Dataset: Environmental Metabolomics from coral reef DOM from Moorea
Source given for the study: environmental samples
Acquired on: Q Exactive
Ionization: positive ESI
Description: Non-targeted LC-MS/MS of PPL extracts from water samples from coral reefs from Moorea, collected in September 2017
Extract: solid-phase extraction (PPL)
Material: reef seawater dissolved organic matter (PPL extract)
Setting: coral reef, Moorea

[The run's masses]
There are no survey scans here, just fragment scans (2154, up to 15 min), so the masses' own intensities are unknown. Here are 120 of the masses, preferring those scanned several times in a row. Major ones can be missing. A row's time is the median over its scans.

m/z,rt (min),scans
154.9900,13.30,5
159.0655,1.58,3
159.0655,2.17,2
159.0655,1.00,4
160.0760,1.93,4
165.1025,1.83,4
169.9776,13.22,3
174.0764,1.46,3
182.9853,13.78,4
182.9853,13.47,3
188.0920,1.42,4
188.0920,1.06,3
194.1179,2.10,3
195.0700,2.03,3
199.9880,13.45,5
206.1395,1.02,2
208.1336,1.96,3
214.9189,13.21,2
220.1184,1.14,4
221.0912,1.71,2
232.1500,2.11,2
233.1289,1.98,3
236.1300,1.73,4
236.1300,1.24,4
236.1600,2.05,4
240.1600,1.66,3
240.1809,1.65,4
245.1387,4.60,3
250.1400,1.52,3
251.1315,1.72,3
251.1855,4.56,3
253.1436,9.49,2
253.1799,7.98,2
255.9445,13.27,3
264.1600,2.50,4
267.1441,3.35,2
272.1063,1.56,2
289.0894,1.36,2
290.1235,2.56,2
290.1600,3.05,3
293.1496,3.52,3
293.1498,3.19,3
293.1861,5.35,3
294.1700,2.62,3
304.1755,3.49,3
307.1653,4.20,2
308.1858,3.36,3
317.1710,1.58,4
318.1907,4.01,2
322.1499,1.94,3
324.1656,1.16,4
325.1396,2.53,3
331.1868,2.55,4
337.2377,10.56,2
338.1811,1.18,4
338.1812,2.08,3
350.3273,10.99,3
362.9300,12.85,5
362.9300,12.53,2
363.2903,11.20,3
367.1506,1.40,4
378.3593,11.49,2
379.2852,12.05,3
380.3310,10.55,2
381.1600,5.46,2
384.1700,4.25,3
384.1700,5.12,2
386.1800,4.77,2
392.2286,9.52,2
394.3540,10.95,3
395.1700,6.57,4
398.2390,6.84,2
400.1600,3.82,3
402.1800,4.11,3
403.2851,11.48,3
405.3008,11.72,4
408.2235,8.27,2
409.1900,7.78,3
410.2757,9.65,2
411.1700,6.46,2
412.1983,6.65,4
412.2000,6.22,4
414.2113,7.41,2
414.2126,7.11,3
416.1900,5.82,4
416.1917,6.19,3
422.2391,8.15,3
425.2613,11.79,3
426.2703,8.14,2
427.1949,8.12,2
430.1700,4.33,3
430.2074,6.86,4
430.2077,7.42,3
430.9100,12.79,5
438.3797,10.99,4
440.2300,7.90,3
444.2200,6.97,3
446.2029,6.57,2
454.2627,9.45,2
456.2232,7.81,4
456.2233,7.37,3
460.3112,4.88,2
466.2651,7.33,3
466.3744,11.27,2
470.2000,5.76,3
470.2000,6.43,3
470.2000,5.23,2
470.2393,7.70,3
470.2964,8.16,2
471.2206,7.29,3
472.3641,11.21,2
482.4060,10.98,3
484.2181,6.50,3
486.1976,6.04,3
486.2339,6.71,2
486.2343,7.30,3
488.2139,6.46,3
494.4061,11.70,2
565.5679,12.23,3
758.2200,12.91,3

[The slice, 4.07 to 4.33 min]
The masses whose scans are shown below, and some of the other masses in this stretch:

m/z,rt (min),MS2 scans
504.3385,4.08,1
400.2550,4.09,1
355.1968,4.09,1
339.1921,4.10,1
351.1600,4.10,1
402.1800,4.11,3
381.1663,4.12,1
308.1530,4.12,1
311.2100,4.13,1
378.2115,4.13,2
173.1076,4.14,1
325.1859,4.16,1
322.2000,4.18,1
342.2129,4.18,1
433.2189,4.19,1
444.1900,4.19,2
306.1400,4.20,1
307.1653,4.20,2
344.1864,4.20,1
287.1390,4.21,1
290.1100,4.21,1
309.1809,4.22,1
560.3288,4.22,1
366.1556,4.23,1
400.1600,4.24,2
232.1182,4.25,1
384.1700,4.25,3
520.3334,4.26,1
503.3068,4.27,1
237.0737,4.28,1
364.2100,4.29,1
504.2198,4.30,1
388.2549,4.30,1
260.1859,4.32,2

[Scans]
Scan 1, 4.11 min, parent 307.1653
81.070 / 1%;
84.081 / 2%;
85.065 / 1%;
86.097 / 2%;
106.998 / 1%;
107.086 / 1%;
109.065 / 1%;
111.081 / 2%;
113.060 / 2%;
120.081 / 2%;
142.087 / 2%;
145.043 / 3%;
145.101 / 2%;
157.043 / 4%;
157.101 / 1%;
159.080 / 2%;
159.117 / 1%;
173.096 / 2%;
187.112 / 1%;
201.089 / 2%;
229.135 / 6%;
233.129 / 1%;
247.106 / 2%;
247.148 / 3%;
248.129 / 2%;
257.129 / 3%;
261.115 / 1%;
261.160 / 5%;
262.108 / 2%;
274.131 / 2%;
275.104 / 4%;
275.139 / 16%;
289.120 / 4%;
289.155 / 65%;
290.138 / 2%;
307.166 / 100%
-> Likely formula C16H22N2O4 ([M+H]+, ion C16H23N2O4+).
Annotated peaks:
307.166 precursor
289.155 C16H21N2O3+ (loss of H2O)
275.139 C15H19N2O3+ (loss of CH4O)
261.160 C15H21N2O2+ (loss of CH2O2)
257.129 C15H17N2O2+

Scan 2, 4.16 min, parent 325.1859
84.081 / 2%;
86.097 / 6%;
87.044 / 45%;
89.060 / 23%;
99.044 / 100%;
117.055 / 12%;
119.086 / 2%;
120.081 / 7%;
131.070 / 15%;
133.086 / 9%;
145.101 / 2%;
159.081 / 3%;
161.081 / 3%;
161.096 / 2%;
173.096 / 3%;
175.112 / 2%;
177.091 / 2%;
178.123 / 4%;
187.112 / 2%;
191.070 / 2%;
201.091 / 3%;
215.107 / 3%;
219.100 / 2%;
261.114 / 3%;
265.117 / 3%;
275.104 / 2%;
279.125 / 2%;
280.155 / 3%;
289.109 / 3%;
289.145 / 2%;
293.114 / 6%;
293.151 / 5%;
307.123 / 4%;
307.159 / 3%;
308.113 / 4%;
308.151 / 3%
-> Likely formula C14H28O8 ([M+H]+, ion C14H29O8+).
Annotated peaks:
133.086 C6H13O3+ (loss of C8H16O5)
131.070 C6H11O3+ (loss of C8H18O5)
117.055 C5H9O3+
99.044 C5H7O2+
89.060 C4H9O2+
87.044 C4H7O2+
Possible structures for C14H28O8 [M+H]+ (probability):
COC(=O)CCOCCOCCOCCOCCOCCO (0.14)
other (0.86)

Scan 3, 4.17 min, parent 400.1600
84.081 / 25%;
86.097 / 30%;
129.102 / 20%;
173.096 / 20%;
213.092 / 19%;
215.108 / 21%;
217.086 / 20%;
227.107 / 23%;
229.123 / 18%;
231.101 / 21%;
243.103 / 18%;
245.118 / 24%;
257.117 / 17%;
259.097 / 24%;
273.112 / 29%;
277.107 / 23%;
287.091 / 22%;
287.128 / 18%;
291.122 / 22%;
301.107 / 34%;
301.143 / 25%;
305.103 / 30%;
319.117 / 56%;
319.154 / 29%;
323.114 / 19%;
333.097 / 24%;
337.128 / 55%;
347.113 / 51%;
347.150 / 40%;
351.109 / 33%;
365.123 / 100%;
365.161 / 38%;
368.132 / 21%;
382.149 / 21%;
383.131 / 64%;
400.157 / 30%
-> Composition C18H26NO9+; not identified further.
Annotated peaks:
400.157 precursor
365.123 C18H21O8+ (loss of H2O + NH3)
351.109 C17H19O8+
347.113 C18H19O7+ (loss of 2 H2O + NH3)
337.128 C17H21O7+ (loss of CH5NO2)
333.097 C17H17O7+
319.117 C17H19O6+
305.103 C16H17O6+
301.107 C17H17O5+
291.122 C16H19O5+ (loss of C2H7NO4)
287.128 C17H19O4+
287.091 C16H15O5+
277.107 C15H17O5+ (loss of C3H9NO4)
273.112 C16H17O4+
259.097 C15H15O4+
257.117 C16H17O3+
245.118 C15H17O3+ (loss of C3H9NO6)
243.103 C15H15O3+
231.101 C14H15O3+ (loss of C4H11NO6)
229.123 C15H17O2+ (loss of C3H9NO7)
227.107 C15H15O2+
217.086 C13H13O3+ (loss of C5H13NO6)
215.108 C14H15O2+ (loss of C4H11NO7)
213.092 C14H13O2+
173.096 C12H13O+

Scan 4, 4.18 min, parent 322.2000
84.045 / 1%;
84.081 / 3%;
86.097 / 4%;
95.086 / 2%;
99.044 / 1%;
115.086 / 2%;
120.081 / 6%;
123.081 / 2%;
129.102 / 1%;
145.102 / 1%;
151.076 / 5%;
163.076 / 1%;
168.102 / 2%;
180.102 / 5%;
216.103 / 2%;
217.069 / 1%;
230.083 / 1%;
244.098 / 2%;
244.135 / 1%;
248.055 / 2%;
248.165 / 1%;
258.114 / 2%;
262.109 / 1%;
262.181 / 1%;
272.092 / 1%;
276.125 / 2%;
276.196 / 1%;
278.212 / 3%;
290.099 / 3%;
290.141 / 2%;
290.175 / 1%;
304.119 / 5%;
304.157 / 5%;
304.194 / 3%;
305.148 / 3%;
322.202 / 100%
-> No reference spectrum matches. Formula: undetermined. Fragments with one fitting formula: 168.102 C9H14NO2+, 151.076 C9H11O2+, 145.102 C11H13+, 129.102 C6H13N2O+, 123.081 C8H11O+, 120.081 C8H10N+, 115.086 C5H11N2O+, 99.044 C5H7O2+, 95.086 C7H11+, 86.097 C5H12N+, 84.081 C5H10N+, 84.045 C4H6NO+. Possible markers: 120.081 (phenylalanine immonium), 86.097 (leucine or isoleucine immonium), 84.081 (lysine or pipecolate immonium).

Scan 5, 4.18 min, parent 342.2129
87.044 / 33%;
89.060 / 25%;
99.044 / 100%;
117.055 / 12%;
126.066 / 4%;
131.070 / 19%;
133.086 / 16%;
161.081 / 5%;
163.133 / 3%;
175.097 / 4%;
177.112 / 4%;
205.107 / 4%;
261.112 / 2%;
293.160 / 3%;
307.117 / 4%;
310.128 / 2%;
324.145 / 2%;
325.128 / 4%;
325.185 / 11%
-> Appears at about the same time as scan 2, and together they fit one molecule, C14H28O8, as [M+H]+ there and [M+NH4]+ here. That would make the ion C14H32NO8+.
Annotated peaks:
161.081 C7H13O4+
133.086 C6H13O3+
131.070 C6H11O3+
117.055 C5H9O3+
99.044 C5H7O2+
89.060 C4H9O2+
87.044 C4H7O2+
Possible structures for C14H28O8 [M+NH4]+ (probability):
COC(=O)CCOCCOCCOCCOCCOCCO (0.23)
other (0.77)

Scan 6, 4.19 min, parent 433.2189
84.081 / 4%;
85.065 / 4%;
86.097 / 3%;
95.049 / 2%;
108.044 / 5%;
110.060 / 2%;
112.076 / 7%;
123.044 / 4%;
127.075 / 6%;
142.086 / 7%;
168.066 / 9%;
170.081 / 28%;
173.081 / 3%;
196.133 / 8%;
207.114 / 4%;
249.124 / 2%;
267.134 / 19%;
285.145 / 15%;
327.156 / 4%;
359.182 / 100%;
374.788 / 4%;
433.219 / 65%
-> Composition C19H33N2O9+; not identified further. This ion alone may not settle the call.
Annotated peaks:
433.219 precursor
359.182 C16H27N2O7+ (loss of C3H6O2)
285.145 C13H21N2O5+ (loss of C6H12O4)
267.134 C13H19N2O4+ (loss of C6H14O5)
207.114 C11H15N2O2+
196.133 C11H18NO2+
170.081 C8H12NO3+
168.066 C8H10NO3+
142.086 C7H12NO2+
127.075 C7H11O2+
112.076 C6H10NO+
108.044 C6H6NO+
85.065 C5H9O+

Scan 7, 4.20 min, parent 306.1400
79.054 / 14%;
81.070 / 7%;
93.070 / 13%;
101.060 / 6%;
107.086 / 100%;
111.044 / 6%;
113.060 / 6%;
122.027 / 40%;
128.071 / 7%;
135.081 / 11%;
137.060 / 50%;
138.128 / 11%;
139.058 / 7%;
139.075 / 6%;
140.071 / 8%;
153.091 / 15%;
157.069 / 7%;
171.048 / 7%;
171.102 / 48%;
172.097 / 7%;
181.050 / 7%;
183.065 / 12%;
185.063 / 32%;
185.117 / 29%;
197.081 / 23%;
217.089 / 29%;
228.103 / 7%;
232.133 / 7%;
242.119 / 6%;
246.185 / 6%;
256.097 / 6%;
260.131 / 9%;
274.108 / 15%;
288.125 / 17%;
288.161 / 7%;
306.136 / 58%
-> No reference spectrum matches. Formula: undetermined. Fragments with one fitting formula: 101.060 C5H9O2+, 93.070 C7H9+, 81.070 C6H9+, 79.054 C6H7+.

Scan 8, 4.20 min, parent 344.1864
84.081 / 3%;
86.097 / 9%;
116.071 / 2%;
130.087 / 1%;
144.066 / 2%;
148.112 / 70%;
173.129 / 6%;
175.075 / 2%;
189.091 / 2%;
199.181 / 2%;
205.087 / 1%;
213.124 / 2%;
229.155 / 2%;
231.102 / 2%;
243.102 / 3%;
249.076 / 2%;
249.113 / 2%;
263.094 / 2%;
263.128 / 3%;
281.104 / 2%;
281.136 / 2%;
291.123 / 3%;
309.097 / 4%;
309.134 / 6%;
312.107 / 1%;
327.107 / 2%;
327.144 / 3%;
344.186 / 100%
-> Tentative composition C20H26NO4+.
Annotated peaks:
344.186 precursor
263.128 C15H19O4+ (loss of C5H7N)
243.102 C15H15O3+ (loss of C5H11NO)
148.112 C10H14N+ (loss of C10H12O4)
86.097 C5H12N+
84.081 C5H10N+

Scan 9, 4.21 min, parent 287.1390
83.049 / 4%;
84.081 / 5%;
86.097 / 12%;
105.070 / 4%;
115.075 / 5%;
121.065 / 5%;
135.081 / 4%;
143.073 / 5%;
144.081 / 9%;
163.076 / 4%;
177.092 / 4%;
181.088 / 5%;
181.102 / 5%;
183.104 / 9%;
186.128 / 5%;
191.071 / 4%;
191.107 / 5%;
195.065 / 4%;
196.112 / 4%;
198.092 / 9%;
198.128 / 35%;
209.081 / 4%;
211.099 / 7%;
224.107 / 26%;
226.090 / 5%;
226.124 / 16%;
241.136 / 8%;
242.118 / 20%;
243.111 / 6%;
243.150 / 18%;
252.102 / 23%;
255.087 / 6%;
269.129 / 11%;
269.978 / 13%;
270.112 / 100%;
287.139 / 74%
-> Likely formula C16H18N2O3 ([M+H]+, ion C16H19N2O3+).
Annotated peaks:
287.139 precursor
270.112 C16H16NO3+ (loss of NH3)
269.129 C16H17N2O2+ (loss of H2O)
252.102 C16H14NO2+ (loss of H2O + NH3)
243.150 C15H19N2O+ (loss of CO2)
242.118 C15H16NO2+ (loss of CH3NO)
226.124 C15H16NO+ (loss of CH3NO2)
224.107 C15H14NO+ (loss of CH5NO2)
198.128 C14H16N+ (loss of C2H3NO3)
198.092 C13H12NO+ (loss of C3H7NO2)
191.107 C12H15O2+ (loss of C4H4N2O)
186.128 C13H16N+ (loss of C3H3NO3)
181.102 C14H13+ (loss of C2H6N2O3)
177.092 C11H13O2+ (loss of C5H6N2O)
144.081 C10H10N+ (loss of C6H9NO3)
121.065 C8H9O+ (loss of C8H10N2O2)
115.075 C6H11O2+ (loss of C10H8N2O)
105.070 C8H9+ (loss of C8H10N2O3)
86.097 C5H12N+
84.081 C5H10N+

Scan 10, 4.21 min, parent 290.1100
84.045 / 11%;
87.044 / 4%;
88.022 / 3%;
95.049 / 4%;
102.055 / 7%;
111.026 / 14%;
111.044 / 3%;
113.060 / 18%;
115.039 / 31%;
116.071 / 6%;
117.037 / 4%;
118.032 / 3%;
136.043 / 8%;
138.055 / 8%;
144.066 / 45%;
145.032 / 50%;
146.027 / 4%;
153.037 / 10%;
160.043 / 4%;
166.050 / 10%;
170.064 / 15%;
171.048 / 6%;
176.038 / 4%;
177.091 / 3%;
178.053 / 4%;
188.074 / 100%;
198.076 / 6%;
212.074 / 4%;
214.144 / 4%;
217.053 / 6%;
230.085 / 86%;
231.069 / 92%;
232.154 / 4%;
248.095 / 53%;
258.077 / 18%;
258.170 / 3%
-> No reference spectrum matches. Formula: undetermined. Fragments with one fitting formula: 144.066 C6H10NO3+, 138.055 C7H8NO2+, 116.071 C5H10NO2+, 115.039 C5H7O3+, 113.060 C6H9O2+, 102.055 C4H8NO2+, 84.045 C4H6NO+.

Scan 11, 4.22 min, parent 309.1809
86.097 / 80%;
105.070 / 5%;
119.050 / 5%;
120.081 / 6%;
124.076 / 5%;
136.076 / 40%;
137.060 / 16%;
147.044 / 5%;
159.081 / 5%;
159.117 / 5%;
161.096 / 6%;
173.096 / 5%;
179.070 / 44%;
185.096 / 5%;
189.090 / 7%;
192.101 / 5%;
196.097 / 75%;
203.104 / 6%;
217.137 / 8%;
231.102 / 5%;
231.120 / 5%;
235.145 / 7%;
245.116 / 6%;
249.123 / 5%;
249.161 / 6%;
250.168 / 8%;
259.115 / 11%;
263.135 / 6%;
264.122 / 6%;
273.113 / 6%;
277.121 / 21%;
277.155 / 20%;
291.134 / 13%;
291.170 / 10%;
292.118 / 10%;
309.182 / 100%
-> Likely formula C16H24N2O4 ([M+H]+, ion C16H25N2O4+).
Annotated peaks:
309.182 precursor
291.170 C16H23N2O3+ (loss of H2O)
277.155 C15H21N2O3+ (loss of CH4O)
250.168 C14H22N2O2+•
249.161 C14H21N2O2+ (loss of C2H4O2)
249.123 C13H17N2O3+ (loss of C3H8O)
235.145 C13H19N2O2+ (loss of C3H6O2)
231.102 C14H15O3+
196.097 C10H14NO3+ (loss of C6H11NO)
192.101 C11H14NO2+ (loss of C5H11NO2)
185.096 C13H13O+
179.070 C10H11O3+ (loss of C6H14N2O)
173.096 C12H13O+ (loss of C4H12N2O3)
161.096 C11H13O+ (loss of C5H12N2O3)
159.117 C12H15+ (loss of C4H10N2O4)
159.081 C11H11O+ (loss of C5H14N2O3)
147.044 C9H7O2+ (loss of C7H18N2O2)
137.060 C8H9O2+ (loss of C8H16N2O2)
136.076 C8H10NO+ (loss of C8H15NO3)
124.076 C7H10NO+ (loss of C9H15NO3)
120.081 C8H10N+ (loss of C8H15NO4)
119.050 C8H7O+ (loss of C8H18N2O3)
105.070 C8H9+
86.097 C5H12N+
Possible structures for C16H24N2O4 [M+H]+ (probability):
COC(=O)C(Cc1ccc(O)cc1)NC(=O)C(N)CC(C)C (0.18)
other (0.82)

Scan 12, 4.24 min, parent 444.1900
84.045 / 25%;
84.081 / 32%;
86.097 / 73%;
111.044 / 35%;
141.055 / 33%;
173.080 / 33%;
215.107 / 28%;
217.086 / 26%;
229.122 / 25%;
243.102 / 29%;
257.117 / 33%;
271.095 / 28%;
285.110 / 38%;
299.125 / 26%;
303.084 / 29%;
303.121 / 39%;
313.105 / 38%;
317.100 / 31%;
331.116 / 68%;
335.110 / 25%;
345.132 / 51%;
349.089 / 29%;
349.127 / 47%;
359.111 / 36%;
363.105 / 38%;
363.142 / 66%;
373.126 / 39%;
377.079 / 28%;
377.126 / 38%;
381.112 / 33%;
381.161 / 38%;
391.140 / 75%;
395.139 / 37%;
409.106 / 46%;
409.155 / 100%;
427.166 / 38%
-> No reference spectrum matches. Formula: undetermined. Fragments with one fitting formula: 141.055 C7H9O3+, 111.044 C6H7O2+, 86.097 C5H12N+, 84.081 C5H10N+, 84.045 C4H6NO+. Possible markers: 86.097 (leucine or isoleucine immonium), 84.081 (lysine or pipecolate immonium), 84.045 (glutamate or glutamine fragment).

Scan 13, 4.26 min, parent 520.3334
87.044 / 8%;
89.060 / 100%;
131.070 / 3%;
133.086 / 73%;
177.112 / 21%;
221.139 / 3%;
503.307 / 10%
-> undecaethylene glycol, C22H46O12, [M+NH4]+, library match (level 2). SMILES OCCOCCOCCOCCOCCOCCOCCOCCOCCOCCOCCO.
Annotated peaks:
503.307 C22H47O12+ (loss of NH3)
221.139 C10H21O5+ (*CCOCCOCCOCCOCCO)
177.112 C8H17O4+ (*CCOCCOCCOCCO)
133.086 C6H13O3+ (*CCOCCOCCO)
131.070 C6H11O3+
89.060 C4H9O2+ (*CCOCCO)
87.044 C4H7O2+

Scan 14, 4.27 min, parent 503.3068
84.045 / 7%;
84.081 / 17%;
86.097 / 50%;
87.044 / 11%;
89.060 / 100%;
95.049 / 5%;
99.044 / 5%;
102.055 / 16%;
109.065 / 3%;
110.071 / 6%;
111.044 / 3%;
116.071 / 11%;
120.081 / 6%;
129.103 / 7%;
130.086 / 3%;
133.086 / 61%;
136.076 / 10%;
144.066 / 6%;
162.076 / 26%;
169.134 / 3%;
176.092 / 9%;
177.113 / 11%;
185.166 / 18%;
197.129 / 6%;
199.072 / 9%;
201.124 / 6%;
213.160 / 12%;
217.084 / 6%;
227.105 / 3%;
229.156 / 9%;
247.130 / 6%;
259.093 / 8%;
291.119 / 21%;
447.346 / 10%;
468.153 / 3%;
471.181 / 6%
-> Comes out with scan 13, and together they fit one molecule, C22H46O12, as [M+NH4]+ there and [M+H]+ here. Without that clue: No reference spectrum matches. Formula: undetermined. Fragments with one fitting formula: 162.076 C6H12NO4+, 144.066 C6H10NO3+, 136.076 C8H10NO+, 133.086 C6H13O3+, 129.103 C6H13N2O+, 120.081 C8H10N+, 116.071 C5H10NO2+, 110.071 C5H8N3+, 102.055 C4H8NO2+, 99.044 C5H7O2+, 95.049 C6H7O+, 89.060 C4H9O2+, 87.044 C4H7O2+, 86.097 C5H12N+, 84.081 C5H10N+, 84.045 C4H6NO+. Possible markers: 133.086 (polyethylene glycol unit), 89.060 (polyethylene glycol unit), 86.097 (leucine or isoleucine immonium).

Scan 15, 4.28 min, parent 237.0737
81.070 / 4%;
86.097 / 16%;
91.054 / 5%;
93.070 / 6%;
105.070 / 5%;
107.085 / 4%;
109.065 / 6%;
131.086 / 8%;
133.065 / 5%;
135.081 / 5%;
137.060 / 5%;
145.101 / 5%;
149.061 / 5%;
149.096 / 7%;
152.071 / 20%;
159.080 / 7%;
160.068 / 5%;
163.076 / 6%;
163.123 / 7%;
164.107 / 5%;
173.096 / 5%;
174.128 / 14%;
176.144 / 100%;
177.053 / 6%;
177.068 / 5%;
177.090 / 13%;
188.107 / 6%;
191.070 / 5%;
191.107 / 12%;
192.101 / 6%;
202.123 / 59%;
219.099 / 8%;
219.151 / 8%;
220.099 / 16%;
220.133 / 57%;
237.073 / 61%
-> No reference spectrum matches. Formula: undetermined. Fragments with one fitting formula: 149.096 C10H13O+, 137.060 C8H9O2+, 135.081 C9H11O+, 109.065 C7H9O+, 105.070 C8H9+, 93.070 C7H9+, 86.097 C5H12N+. Possible markers: 86.097 (leucine or isoleucine immonium).

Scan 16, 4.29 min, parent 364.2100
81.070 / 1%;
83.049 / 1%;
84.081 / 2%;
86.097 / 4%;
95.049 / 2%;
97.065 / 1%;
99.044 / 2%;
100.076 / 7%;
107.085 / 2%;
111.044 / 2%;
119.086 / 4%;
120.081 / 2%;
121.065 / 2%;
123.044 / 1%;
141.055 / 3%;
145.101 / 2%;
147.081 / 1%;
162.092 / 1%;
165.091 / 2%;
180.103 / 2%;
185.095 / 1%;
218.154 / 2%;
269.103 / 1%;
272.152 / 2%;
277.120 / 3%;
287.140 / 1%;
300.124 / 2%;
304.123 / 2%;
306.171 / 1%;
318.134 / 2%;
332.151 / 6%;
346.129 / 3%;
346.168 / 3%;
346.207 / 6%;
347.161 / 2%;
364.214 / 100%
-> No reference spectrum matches. Formula: undetermined. Fragments with one fitting formula: 165.091 C10H13O2+, 145.101 C11H13+, 141.055 C7H9O3+, 123.044 C7H7O2+, 121.065 C8H9O+, 120.081 C8H10N+, 119.086 C9H11+, 111.044 C6H7O2+, 107.085 C8H11+, 100.076 C5H10NO+, 99.044 C5H7O2+, 97.065 C6H9O+, 95.049 C6H7O+, 86.097 C5H12N+, 84.081 C5H10N+, 83.049 C5H7O+, 81.070 C6H9+. Possible markers: 120.081 (phenylalanine immonium), 86.097 (leucine or isoleucine immonium), 84.081 (lysine or pipecolate immonium).

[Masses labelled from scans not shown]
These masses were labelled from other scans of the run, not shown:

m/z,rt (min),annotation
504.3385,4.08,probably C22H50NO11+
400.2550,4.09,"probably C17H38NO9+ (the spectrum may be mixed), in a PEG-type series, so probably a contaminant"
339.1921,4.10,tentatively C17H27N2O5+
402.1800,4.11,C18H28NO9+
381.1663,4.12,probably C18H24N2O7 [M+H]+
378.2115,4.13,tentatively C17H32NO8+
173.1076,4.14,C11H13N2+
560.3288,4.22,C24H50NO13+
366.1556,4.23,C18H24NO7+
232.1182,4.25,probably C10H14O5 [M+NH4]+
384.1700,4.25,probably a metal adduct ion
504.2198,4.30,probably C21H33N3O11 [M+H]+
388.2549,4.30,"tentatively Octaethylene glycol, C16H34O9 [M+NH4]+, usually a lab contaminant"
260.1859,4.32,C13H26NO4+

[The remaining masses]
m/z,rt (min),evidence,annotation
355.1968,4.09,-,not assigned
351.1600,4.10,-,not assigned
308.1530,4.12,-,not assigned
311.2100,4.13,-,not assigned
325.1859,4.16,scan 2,probably C14H28O8 [M+H]+
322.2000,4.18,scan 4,not assigned
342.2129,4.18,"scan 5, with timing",probably [M+NH4]+ of the molecule that gives 325.1859 (C14H28O8)
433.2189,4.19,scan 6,probably C19H33N2O9+
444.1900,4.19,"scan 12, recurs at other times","not assigned (perhaps background, or a peak's tail)"
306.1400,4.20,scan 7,not assigned
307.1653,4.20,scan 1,probably C16H22N2O4 [M+H]+
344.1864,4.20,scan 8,tentatively C20H26NO4+
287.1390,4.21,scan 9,probably C16H18N2O3 [M+H]+
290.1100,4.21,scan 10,not assigned
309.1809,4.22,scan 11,probably C16H24N2O4 [M+H]+
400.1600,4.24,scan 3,C18H26NO9+
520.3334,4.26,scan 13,"putatively undecaethylene glycol, C22H46O12 [M+NH4]+, usually a lab contaminant"
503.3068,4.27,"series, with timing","probably [M+H]+ of the molecule that gives 520.3334 (putatively undecaethylene glycol), usually a lab contaminant"
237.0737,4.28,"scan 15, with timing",probably [M+Na]+ of the molecule that gives 232.1182 (C10H14O5)
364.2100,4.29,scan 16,not assigned

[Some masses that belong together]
- At 4.16 min, 2 masses probably come from one molecule, C14H28O8: 325.1859 [M+H]+ and 342.2129 [M+NH4]+.
- At 4.25 min, 2 masses probably come from one molecule, C10H14O5: 232.1182 [M+NH4]+ and 237.0737 [M+Na]+.
- At 4.26 min, 2 masses probably come from one molecule, putatively undecaethylene glycol (C22H46O12), usually a lab contaminant: 520.3334 [M+NH4]+ and 503.3068 [M+H]+.